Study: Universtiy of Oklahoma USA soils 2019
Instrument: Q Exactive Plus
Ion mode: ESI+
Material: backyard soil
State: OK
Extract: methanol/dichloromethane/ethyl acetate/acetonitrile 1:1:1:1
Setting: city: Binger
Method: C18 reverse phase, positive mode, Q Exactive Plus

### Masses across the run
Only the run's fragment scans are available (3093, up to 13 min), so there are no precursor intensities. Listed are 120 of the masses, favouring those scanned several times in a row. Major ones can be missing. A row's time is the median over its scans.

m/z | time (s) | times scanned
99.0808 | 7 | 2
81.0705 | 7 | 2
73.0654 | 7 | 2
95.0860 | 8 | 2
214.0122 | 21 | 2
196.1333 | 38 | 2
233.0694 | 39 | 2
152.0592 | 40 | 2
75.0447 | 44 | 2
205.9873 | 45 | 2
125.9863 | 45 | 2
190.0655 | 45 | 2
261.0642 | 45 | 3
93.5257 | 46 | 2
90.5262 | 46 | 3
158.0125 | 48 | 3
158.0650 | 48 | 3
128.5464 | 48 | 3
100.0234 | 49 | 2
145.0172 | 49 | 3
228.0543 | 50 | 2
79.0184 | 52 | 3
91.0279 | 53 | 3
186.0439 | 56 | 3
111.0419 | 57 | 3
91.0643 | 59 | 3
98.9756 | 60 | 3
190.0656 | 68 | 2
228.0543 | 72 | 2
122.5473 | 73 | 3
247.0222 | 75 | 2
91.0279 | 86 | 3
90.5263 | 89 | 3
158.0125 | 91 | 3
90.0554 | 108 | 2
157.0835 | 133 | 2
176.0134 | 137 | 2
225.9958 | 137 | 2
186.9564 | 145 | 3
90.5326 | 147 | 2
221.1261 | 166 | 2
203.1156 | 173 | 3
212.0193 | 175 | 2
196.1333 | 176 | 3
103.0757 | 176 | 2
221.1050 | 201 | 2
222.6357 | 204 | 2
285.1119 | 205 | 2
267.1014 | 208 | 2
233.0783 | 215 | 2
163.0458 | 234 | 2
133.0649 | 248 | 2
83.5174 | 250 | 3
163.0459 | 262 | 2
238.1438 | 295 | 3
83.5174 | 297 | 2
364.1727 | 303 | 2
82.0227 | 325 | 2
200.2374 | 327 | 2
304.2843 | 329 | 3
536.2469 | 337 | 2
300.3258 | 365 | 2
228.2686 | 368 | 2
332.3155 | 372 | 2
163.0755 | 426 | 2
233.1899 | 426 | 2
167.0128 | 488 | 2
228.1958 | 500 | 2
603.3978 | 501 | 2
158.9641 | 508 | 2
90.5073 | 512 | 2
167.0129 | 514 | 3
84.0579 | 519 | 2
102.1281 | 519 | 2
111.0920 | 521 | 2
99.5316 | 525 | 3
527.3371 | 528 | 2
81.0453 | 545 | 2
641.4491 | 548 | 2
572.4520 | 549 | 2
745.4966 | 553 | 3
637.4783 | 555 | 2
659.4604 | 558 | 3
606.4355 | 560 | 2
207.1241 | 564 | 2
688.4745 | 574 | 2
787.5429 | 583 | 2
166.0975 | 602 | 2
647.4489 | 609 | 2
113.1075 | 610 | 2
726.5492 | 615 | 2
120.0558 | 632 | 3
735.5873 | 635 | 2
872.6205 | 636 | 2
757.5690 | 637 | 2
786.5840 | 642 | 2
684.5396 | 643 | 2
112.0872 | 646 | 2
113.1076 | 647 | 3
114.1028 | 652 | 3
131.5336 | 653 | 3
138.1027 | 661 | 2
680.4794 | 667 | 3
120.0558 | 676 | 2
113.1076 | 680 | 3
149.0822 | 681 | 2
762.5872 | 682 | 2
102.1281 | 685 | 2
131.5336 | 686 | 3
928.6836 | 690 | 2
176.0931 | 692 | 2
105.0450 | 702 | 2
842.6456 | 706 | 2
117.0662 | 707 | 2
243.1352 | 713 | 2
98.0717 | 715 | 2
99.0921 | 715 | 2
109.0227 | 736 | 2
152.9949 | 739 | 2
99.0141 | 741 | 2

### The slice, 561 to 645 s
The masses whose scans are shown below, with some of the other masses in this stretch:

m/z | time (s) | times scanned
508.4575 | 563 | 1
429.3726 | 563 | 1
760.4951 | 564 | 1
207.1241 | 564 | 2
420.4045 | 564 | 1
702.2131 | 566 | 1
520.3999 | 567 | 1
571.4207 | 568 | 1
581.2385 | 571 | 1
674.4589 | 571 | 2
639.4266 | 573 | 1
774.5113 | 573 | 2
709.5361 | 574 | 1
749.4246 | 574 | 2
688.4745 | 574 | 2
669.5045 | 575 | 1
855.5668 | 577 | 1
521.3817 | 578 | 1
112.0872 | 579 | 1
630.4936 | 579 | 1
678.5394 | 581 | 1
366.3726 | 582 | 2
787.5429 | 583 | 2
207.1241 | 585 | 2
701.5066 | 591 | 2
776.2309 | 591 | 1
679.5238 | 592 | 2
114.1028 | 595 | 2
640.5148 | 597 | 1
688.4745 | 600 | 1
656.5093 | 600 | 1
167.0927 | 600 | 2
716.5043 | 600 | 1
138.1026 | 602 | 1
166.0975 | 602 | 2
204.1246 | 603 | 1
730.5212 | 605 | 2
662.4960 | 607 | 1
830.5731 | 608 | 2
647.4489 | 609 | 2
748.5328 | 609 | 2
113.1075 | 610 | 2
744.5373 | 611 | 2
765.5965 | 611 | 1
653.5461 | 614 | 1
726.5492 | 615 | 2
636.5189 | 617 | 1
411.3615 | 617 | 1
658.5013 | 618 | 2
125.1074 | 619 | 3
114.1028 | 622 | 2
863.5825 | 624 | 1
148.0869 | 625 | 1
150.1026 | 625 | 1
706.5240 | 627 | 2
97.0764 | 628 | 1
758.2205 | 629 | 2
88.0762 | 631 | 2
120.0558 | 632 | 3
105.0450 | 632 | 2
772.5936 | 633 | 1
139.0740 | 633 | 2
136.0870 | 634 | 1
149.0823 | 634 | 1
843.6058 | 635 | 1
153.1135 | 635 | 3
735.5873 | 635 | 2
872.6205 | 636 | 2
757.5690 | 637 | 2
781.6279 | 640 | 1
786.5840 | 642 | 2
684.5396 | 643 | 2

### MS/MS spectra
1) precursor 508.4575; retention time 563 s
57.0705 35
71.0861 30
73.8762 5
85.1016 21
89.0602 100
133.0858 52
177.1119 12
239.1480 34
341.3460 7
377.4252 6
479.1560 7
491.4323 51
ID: Ion C28H62NO6+, likely [M+NH4]+ of C28H58O6; structure open.
Peak assignments:
- 57.0705 = C4H9+
- 71.0861 = C5H11+
- 85.1016 = C6H13+
- 239.1480 = C10H23O6+
- 491.4323 = C28H59O6+ (loss of NH3)
Ranked candidates for C28H58O6 [M+NH4]+:
- 2-[2-[2-[2-(2-octadecoxyethoxy)ethoxy]ethoxy]ethoxy]ethanol, CCCCCCCCCCCCCCCCCCOCCOCCOCCOCCOCCO (0.48)
- other (0.52)

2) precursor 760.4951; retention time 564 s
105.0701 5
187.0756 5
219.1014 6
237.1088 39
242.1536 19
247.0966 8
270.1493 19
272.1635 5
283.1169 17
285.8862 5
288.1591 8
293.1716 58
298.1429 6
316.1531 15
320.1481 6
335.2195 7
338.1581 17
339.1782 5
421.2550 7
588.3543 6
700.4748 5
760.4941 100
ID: Small ions: 105.0701 C8H9+. No formula scored well. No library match.

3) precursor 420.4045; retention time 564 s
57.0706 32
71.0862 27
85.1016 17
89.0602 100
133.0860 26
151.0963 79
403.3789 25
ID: Ion C24H54NO4+, likely [M+NH4]+ of C24H50O4; structure open.
Peak assignments:
- 57.0706 = C4H9+
- 71.0862 = C5H11+
- 85.1016 = C6H13+
- 151.0963 = C6H15O4+
- 403.3789 = C24H51O4+ (loss of NH3)
Ranked candidates for C24H50O4 [M+NH4]+:
- 2-[2-(2-octadecoxyethoxy)ethoxy]ethanol, CCCCCCCCCCCCCCCCCCOCCOCCOCCO (0.46)
- CC(C)CCCCCCCCCCCCCCCOCCOCCOCCO (in silico) (0.06)
- other (0.48)

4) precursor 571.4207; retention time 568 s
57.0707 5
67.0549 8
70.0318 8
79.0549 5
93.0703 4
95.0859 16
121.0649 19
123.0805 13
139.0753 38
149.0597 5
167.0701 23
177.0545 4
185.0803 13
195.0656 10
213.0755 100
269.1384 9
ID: Ion formula probably C32H59O8+.
Peak assignments:
- 57.0707 = C4H9+
- 67.0549 = C5H7+
- 79.0549 = C6H7+
- 93.0703 = C7H9+
- 95.0859 = C7H11+
- 121.0649 = C8H9O+
- 123.0805 = C8H11O+
- 139.0753 = C8H11O2+
- 149.0597 = C9H9O2+
- 167.0701 = C9H11O3+
- 177.0545 = C10H9O3+
- 185.0803 = C9H13O4+
- 195.0656 = C10H11O4+
- 213.0755 = C10H13O5+
- 269.1384 = C14H21O5+

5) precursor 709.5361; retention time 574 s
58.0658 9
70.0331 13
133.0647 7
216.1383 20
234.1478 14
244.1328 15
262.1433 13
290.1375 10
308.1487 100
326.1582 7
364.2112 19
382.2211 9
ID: Small ions: 58.0658 C3H8N+. Ranked ion formulas (unconfirmed): C40H73N2O8+ 0.12. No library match.

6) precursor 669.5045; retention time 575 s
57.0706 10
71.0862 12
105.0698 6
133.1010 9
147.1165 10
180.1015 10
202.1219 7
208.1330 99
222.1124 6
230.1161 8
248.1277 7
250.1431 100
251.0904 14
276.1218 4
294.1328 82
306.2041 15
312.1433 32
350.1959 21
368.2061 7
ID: Small ions: 133.1010 C10H13+, 105.0698 C8H9+, 71.0862 C5H11+, 57.0706 C4H9+. Ranked ion formulas (unconfirmed): C37H69N2O8+ 0.17. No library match.

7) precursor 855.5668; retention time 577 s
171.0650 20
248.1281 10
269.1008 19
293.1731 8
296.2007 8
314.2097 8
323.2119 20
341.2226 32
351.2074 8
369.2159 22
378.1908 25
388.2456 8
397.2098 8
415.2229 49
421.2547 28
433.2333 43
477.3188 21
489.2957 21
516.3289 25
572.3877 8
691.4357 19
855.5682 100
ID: No formula scored well. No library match.

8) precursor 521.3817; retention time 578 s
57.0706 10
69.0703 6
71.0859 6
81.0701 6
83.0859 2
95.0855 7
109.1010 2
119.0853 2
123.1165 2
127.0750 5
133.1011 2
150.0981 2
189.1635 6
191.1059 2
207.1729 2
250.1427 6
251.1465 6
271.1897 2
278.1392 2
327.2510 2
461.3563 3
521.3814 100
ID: Small ions: 133.1011 C10H13+, 123.1165 C9H15+, 119.0853 C9H11+, 109.1010 C8H13+, 95.0855 C7H11+, 83.0859 C6H11+, 81.0701 C6H9+, 71.0859 C5H11+, 69.0703 C5H9+, 57.0706 C4H9+. No formula scored well. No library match.

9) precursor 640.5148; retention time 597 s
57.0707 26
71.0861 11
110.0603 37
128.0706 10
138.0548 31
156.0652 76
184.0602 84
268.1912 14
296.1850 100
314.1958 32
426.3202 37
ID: Ion C37H70NO7+, likely [M+H]+ of C37H69NO7; structure open.
Peak assignments:
- 57.0707 = C4H9+
- 71.0861 = C5H11+
- 110.0603 = C6H8NO+
- 128.0706 = C6H10NO2+
- 138.0548 = C7H8NO2+
- 156.0652 = C7H10NO3+
- 184.0602 = C8H10NO4+
- 268.1912 = C15H26NO3+
- 296.1850 = C16H26NO4+
- 314.1958 = C16H28NO5+
- 426.3202 = C24H44NO5+

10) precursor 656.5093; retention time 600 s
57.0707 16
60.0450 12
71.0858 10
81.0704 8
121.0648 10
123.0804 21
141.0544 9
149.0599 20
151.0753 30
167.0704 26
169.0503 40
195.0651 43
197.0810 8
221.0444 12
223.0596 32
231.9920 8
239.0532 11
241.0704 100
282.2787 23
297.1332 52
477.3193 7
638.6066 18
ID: Small ions: 81.0704 C6H9+, 71.0858 C5H11+, 60.0450 C2H6NO+, 57.0707 C4H9+. No formula scored well. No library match.

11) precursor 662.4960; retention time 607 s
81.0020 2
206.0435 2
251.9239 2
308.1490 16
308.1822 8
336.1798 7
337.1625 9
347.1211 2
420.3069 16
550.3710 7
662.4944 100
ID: Ion C37H69NNaO7+, likely [M+Na]+ of C37H69NO7; structure open. This ion alone may not settle the call.
Peak assignments:
- 206.0435 = C8H9NNaO4+
- 308.1822 = C15H27NNaO4+
- 337.1625 = C16H26NaO6+
- 420.3069 = C23H43NNaO4+
- 550.3710 = C29H53NNaO7+
- 662.4944 = C37H69NNaO7+ precursor

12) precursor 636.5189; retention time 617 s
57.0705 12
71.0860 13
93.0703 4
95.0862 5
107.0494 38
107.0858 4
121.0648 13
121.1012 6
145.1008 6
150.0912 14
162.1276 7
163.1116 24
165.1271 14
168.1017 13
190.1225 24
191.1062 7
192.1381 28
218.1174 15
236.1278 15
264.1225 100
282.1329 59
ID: Ranked ion formulas (unconfirmed): C38H70NO6+ 0.64. Top candidate: [M+NH4]+ of C38H66O6. Under C38H70NO6+: assigned product ions: 282.1329 C14H20NO5+, 264.1225 C14H18NO4+, 236.1278 C13H18NO3+, 218.1174 C13H16NO2+, 192.1381 C12H18NO+, 191.1062 C12H15O2+, 190.1225 C12H16NO+, 168.1017 C9H14NO2+, 165.1271 C11H17O+, 163.1116 C11H15O+, 162.1276 C11H16N+, 150.0912 C9H12NO+, 145.1008 C11H13+, 121.1012 C9H13+, 121.0648 C8H9O+, 107.0858 C8H11+, 107.0494 C7H7O+, 95.0862 C7H11+, 93.0703 C7H9+, 71.0860 C5H11+, 57.0705 C4H9+. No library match.

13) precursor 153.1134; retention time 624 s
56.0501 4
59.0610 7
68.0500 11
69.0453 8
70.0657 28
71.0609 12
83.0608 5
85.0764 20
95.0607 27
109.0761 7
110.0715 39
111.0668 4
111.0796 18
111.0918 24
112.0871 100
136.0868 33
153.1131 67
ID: The ion is C7H13N4+.
Peak assignments:
- 56.0501 = C3H6N+ (loss of C4H7N3)
- 59.0610 = C2H7N2+ (loss of C5H6N2)
- 68.0500 = C4H6N+ (loss of C3H7N3)
- 69.0453 = C3H5N2+ (loss of C4H8N2)
- 70.0657 = C4H8N+ (loss of C3H5N3)
- 71.0609 = C3H7N2+ (loss of C4H6N2)
- 83.0608 = C4H7N2+ (loss of C3H6N2)
- 85.0764 = C4H9N2+ (loss of C3H4N2)
- 95.0607 = C5H7N2+ (loss of C2H6N2)
- 109.0761 = C6H9N2+ (loss of CH4N2)
- 110.0715 = C5H8N3+ (loss of C2H5N)
- 111.0668 = C4H7N4+ (loss of C3H6)
- 111.0918 = C6H11N2+ (loss of CH2N2)
- 112.0871 = C5H10N3+ (loss of C2H3N)
- 136.0868 = C7H10N3+ (loss of NH3)
- 153.1131 = C7H13N4+ precursor

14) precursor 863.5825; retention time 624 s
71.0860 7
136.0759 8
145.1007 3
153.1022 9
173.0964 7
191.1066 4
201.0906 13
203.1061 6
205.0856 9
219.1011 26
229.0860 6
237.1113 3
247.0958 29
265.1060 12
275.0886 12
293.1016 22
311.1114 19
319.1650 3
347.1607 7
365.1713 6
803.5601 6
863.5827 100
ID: Neutral losses: C2H4O2 to 803.5601. Small ions: 71.0860 C5H11+. No formula scored well. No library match.

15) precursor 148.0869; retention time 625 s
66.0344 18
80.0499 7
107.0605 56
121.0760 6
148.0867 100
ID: The ion is C8H10N3+.
Peak assignments:
- 66.0344 = C4H4N+ (loss of C4H6N2)
- 80.0499 = C5H6N+ (loss of C3H4N2)
- 107.0605 = C6H7N2+ (loss of C2H3N)
- 121.0760 = C7H9N2+ (loss of HCN)
- 148.0867 = C8H10N3+ precursor

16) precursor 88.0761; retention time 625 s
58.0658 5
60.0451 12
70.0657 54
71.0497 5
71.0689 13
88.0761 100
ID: Ion C4H10NO+, likely [M+H]+ of C4H9NO; structure open.
Peak assignments:
- 58.0658 = C3H8N+ (loss of CH2O)
- 60.0451 = C2H6NO+ (loss of C2H4)
- 70.0657 = C4H8N+ (loss of H2O)
- 71.0497 = C4H7O+ (loss of NH3)
- 88.0761 = C4H10NO+ precursor
Ranked candidates for C4H9NO [M+H]+:
- 2-(1-Aziridinyl)ethanol, OCCN1CC1 (0.09)
- pyrrolidin-3-ol, OC1CCNC1 (0.04)
- other (0.87)

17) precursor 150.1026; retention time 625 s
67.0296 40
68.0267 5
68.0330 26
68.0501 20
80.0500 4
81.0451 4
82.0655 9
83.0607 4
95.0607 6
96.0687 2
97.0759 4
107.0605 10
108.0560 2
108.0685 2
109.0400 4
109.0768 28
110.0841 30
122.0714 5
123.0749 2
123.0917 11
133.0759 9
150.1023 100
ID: The ion is C8H12N3+.
Peak assignments:
- 67.0296 = C3H3N2+ (loss of C5H9N)
- 68.0501 = C4H6N+ (loss of C4H6N2)
- 80.0500 = C5H6N+ (loss of C3H6N2)
- 81.0451 = C4H5N2+ (loss of C4H7N)
- 82.0655 = C5H8N+ (loss of C3H4N2)
- 83.0607 = C4H7N2+ (loss of C4H5N)
- 95.0607 = C5H7N2+ (loss of C3H5N)
- 97.0759 = C5H9N2+ (loss of C3H3N)
- 107.0605 = C6H7N2+ (loss of C2H5N)
- 108.0560 = C5H6N3+ (loss of C3H6)
- 109.0768 = C6H9N2+ (loss of C2H3N)
- 122.0714 = C6H8N3+ (loss of C2H4)
- 123.0917 = C7H11N2+ (loss of HCN)
- 133.0759 = C8H9N2+ (loss of NH3)
- 150.1023 = C8H12N3+ precursor

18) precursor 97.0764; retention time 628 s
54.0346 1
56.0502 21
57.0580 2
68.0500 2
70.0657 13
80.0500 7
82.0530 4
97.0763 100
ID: The ion is C5H9N2+.
Peak assignments:
- 54.0346 = C3H4N+ (loss of C2H5N)
- 56.0502 = C3H6N+ (loss of C2H3N)
- 68.0500 = C4H6N+ (loss of CH3N)
- 70.0657 = C4H8N+ (loss of HCN)
- 80.0500 = C5H6N+ (loss of NH3)
- 97.0763 = C5H9N2+ precursor

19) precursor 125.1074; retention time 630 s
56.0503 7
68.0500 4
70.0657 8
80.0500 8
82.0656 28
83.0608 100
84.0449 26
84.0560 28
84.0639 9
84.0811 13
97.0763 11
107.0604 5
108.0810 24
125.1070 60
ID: The ion is C7H13N2+.
Peak assignments:
- 56.0503 = C3H6N+ (loss of C4H7N)
- 68.0500 = C4H6N+ (loss of C3H7N)
- 70.0657 = C4H8N+ (loss of C3H5N)
- 80.0500 = C5H6N+ (loss of C2H7N)
- 82.0656 = C5H8N+ (loss of C2H5N)
- 83.0608 = C4H7N2+ (loss of C3H6)
- 84.0811 = C5H10N+ (loss of C2H3N)
- 97.0763 = C5H9N2+ (loss of C2H4)
- 108.0810 = C7H10N+ (loss of NH3)
- 125.1070 = C7H13N2+ precursor

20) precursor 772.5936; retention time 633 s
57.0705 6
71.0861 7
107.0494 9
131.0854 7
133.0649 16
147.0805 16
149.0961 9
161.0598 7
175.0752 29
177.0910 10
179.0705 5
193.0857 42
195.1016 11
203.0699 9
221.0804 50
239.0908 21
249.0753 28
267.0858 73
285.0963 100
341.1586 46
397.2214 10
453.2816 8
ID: Small ions: 131.0854 C10H11+, 71.0861 C5H11+, 57.0705 C4H9+. No formula scored well. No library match.

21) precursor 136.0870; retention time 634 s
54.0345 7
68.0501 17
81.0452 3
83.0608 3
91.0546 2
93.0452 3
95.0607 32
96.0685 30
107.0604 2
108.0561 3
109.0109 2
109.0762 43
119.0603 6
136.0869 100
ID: The ion is C7H10N3+.
Peak assignments:
- 54.0345 = C3H4N+ (loss of C4H6N2)
- 68.0501 = C4H6N+ (loss of C3H4N2)
- 81.0452 = C4H5N2+ (loss of C3H5N)
- 83.0608 = C4H7N2+ (loss of C3H3N)
- 93.0452 = C5H5N2+ (loss of C2H5N)
- 95.0607 = C5H7N2+ (loss of C2H3N)
- 107.0604 = C6H7N2+ (loss of CH3N)
- 108.0561 = C5H6N3+ (loss of C2H4)
- 109.0762 = C6H9N2+ (loss of HCN)
- 119.0603 = C7H7N2+ (loss of NH3)
- 136.0869 = C7H10N3+ precursor

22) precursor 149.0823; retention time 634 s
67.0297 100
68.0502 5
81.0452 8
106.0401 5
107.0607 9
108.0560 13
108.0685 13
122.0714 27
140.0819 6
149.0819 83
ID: The ion is C7H9N4+.
Peak assignments:
- 67.0297 = C3H3N2+ (loss of C4H6N2)
- 68.0502 = C4H6N+ (loss of C3H3N3)
- 81.0452 = C4H5N2+ (loss of C3H4N2)
- 106.0401 = C5H4N3+ (loss of C2H5N)
- 107.0607 = C6H7N2+ (loss of CH2N2)
- 108.0560 = C5H6N3+ (loss of C2H3N)
- 108.0685 = C6H8N2+•
- 122.0714 = C6H8N3+ (loss of HCN)
- 149.0819 = C7H9N4+ precursor

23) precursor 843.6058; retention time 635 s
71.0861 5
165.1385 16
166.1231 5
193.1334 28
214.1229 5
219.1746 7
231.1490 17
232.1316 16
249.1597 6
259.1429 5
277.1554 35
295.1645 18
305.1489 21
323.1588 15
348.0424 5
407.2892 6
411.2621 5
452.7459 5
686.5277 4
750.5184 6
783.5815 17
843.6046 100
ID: Neutral losses: C2H4O2 to 783.5815. Small ions: 165.1385 C10H17N2+, 71.0861 C5H11+. No formula scored well. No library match.

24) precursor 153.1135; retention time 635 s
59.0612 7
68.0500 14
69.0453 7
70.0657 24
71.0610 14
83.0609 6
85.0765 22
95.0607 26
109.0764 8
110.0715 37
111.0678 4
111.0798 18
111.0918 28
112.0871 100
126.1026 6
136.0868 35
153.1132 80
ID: The ion is C7H13N4+.
Peak assignments:
- 59.0612 = C2H7N2+ (loss of C5H6N2)
- 68.0500 = C4H6N+ (loss of C3H7N3)
- 69.0453 = C3H5N2+ (loss of C4H8N2)
- 70.0657 = C4H8N+ (loss of C3H5N3)
- 71.0610 = C3H7N2+ (loss of C4H6N2)
- 83.0609 = C4H7N2+ (loss of C3H6N2)
- 85.0765 = C4H9N2+ (loss of C3H4N2)
- 95.0607 = C5H7N2+ (loss of C2H6N2)
- 109.0764 = C6H9N2+ (loss of CH4N2)
- 110.0715 = C5H8N3+ (loss of C2H5N)
- 111.0678 = C4H7N4+ (loss of C3H6)
- 111.0918 = C6H11N2+ (loss of CH2N2)
- 112.0871 = C5H10N3+ (loss of C2H3N)
- 126.1026 = C6H12N3+ (loss of HCN)
- 136.0868 = C7H10N3+ (loss of NH3)
- 153.1132 = C7H13N4+ precursor

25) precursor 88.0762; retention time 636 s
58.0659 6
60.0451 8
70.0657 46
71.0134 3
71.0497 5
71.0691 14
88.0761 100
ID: The ion is C4H10NO+.
Peak assignments:
- 58.0659 = C3H8N+ (loss of CH2O)
- 60.0451 = C2H6NO+ (loss of C2H4)
- 70.0657 = C4H8N+ (loss of H2O)
- 71.0497 = C4H7O+ (loss of NH3)
- 88.0761 = C4H10NO+ precursor

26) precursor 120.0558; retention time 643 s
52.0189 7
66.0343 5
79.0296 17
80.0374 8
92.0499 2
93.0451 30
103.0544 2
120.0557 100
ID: The ion is C6H6N3+.
Peak assignments:
- 52.0189 = C3H2N+ (loss of C3H4N2)
- 66.0343 = C4H4N+ (loss of C2H2N2)
- 79.0296 = C4H3N2+ (loss of C2H3N)
- 80.0374 = C4H4N2+•
- 93.0451 = C5H5N2+ (loss of HCN)
- 120.0557 = C6H6N3+ precursor

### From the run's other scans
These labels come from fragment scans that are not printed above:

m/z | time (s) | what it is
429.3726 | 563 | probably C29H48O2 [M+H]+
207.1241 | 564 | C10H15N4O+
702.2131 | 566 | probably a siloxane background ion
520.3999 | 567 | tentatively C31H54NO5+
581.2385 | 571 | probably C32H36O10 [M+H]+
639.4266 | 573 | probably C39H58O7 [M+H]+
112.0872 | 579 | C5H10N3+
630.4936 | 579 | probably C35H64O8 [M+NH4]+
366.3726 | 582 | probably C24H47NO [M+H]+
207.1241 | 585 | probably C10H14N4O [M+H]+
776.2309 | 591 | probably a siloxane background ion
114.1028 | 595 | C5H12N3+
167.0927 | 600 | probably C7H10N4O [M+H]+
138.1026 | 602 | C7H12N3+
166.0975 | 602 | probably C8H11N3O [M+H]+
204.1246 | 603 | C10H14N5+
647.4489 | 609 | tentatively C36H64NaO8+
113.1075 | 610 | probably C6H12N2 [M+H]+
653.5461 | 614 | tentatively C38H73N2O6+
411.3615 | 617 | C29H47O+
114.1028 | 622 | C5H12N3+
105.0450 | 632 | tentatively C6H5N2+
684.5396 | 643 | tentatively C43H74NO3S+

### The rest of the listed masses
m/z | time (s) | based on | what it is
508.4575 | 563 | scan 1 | probably C28H58O6 [M+NH4]+
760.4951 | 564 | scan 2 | unknown
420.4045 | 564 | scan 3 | probably C24H50O4 [M+NH4]+
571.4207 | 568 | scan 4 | tentatively C32H59O8+
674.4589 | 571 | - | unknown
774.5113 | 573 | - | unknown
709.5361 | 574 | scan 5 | unknown
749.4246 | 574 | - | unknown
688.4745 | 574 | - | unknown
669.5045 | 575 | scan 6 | unknown
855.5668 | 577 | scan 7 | unknown
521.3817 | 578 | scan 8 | unknown
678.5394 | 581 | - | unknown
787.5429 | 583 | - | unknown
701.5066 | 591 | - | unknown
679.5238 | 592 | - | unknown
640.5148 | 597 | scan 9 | probably C37H69NO7 [M+H]+
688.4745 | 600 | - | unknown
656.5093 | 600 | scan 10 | unknown
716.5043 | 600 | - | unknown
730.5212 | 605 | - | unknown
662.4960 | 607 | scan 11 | probably C37H69NO7 [M+Na]+
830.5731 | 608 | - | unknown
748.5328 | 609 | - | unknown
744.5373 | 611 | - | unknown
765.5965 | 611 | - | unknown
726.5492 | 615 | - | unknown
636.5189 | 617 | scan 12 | unknown
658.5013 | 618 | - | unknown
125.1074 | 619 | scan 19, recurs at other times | C7H13N2+ (perhaps background, or a peak's tail)
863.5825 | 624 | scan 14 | unknown
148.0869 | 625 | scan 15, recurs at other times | C8H10N3+ (perhaps background, or a peak's tail)
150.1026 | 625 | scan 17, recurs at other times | C8H12N3+ (perhaps background, or a peak's tail)
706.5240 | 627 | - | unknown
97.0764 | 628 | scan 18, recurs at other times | C5H9N2+ (perhaps background, or a peak's tail)
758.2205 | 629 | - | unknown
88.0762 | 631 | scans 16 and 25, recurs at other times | probably C4H9NO [M+H]+ (perhaps background, or a peak's tail)
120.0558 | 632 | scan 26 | C6H6N3+
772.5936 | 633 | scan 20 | unknown
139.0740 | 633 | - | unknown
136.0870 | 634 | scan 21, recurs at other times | C7H10N3+ (perhaps background, or a peak's tail)
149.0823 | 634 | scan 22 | C7H9N4+
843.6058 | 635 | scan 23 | unknown
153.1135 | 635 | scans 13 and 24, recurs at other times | C7H13N4+ (perhaps background, or a peak's tail)
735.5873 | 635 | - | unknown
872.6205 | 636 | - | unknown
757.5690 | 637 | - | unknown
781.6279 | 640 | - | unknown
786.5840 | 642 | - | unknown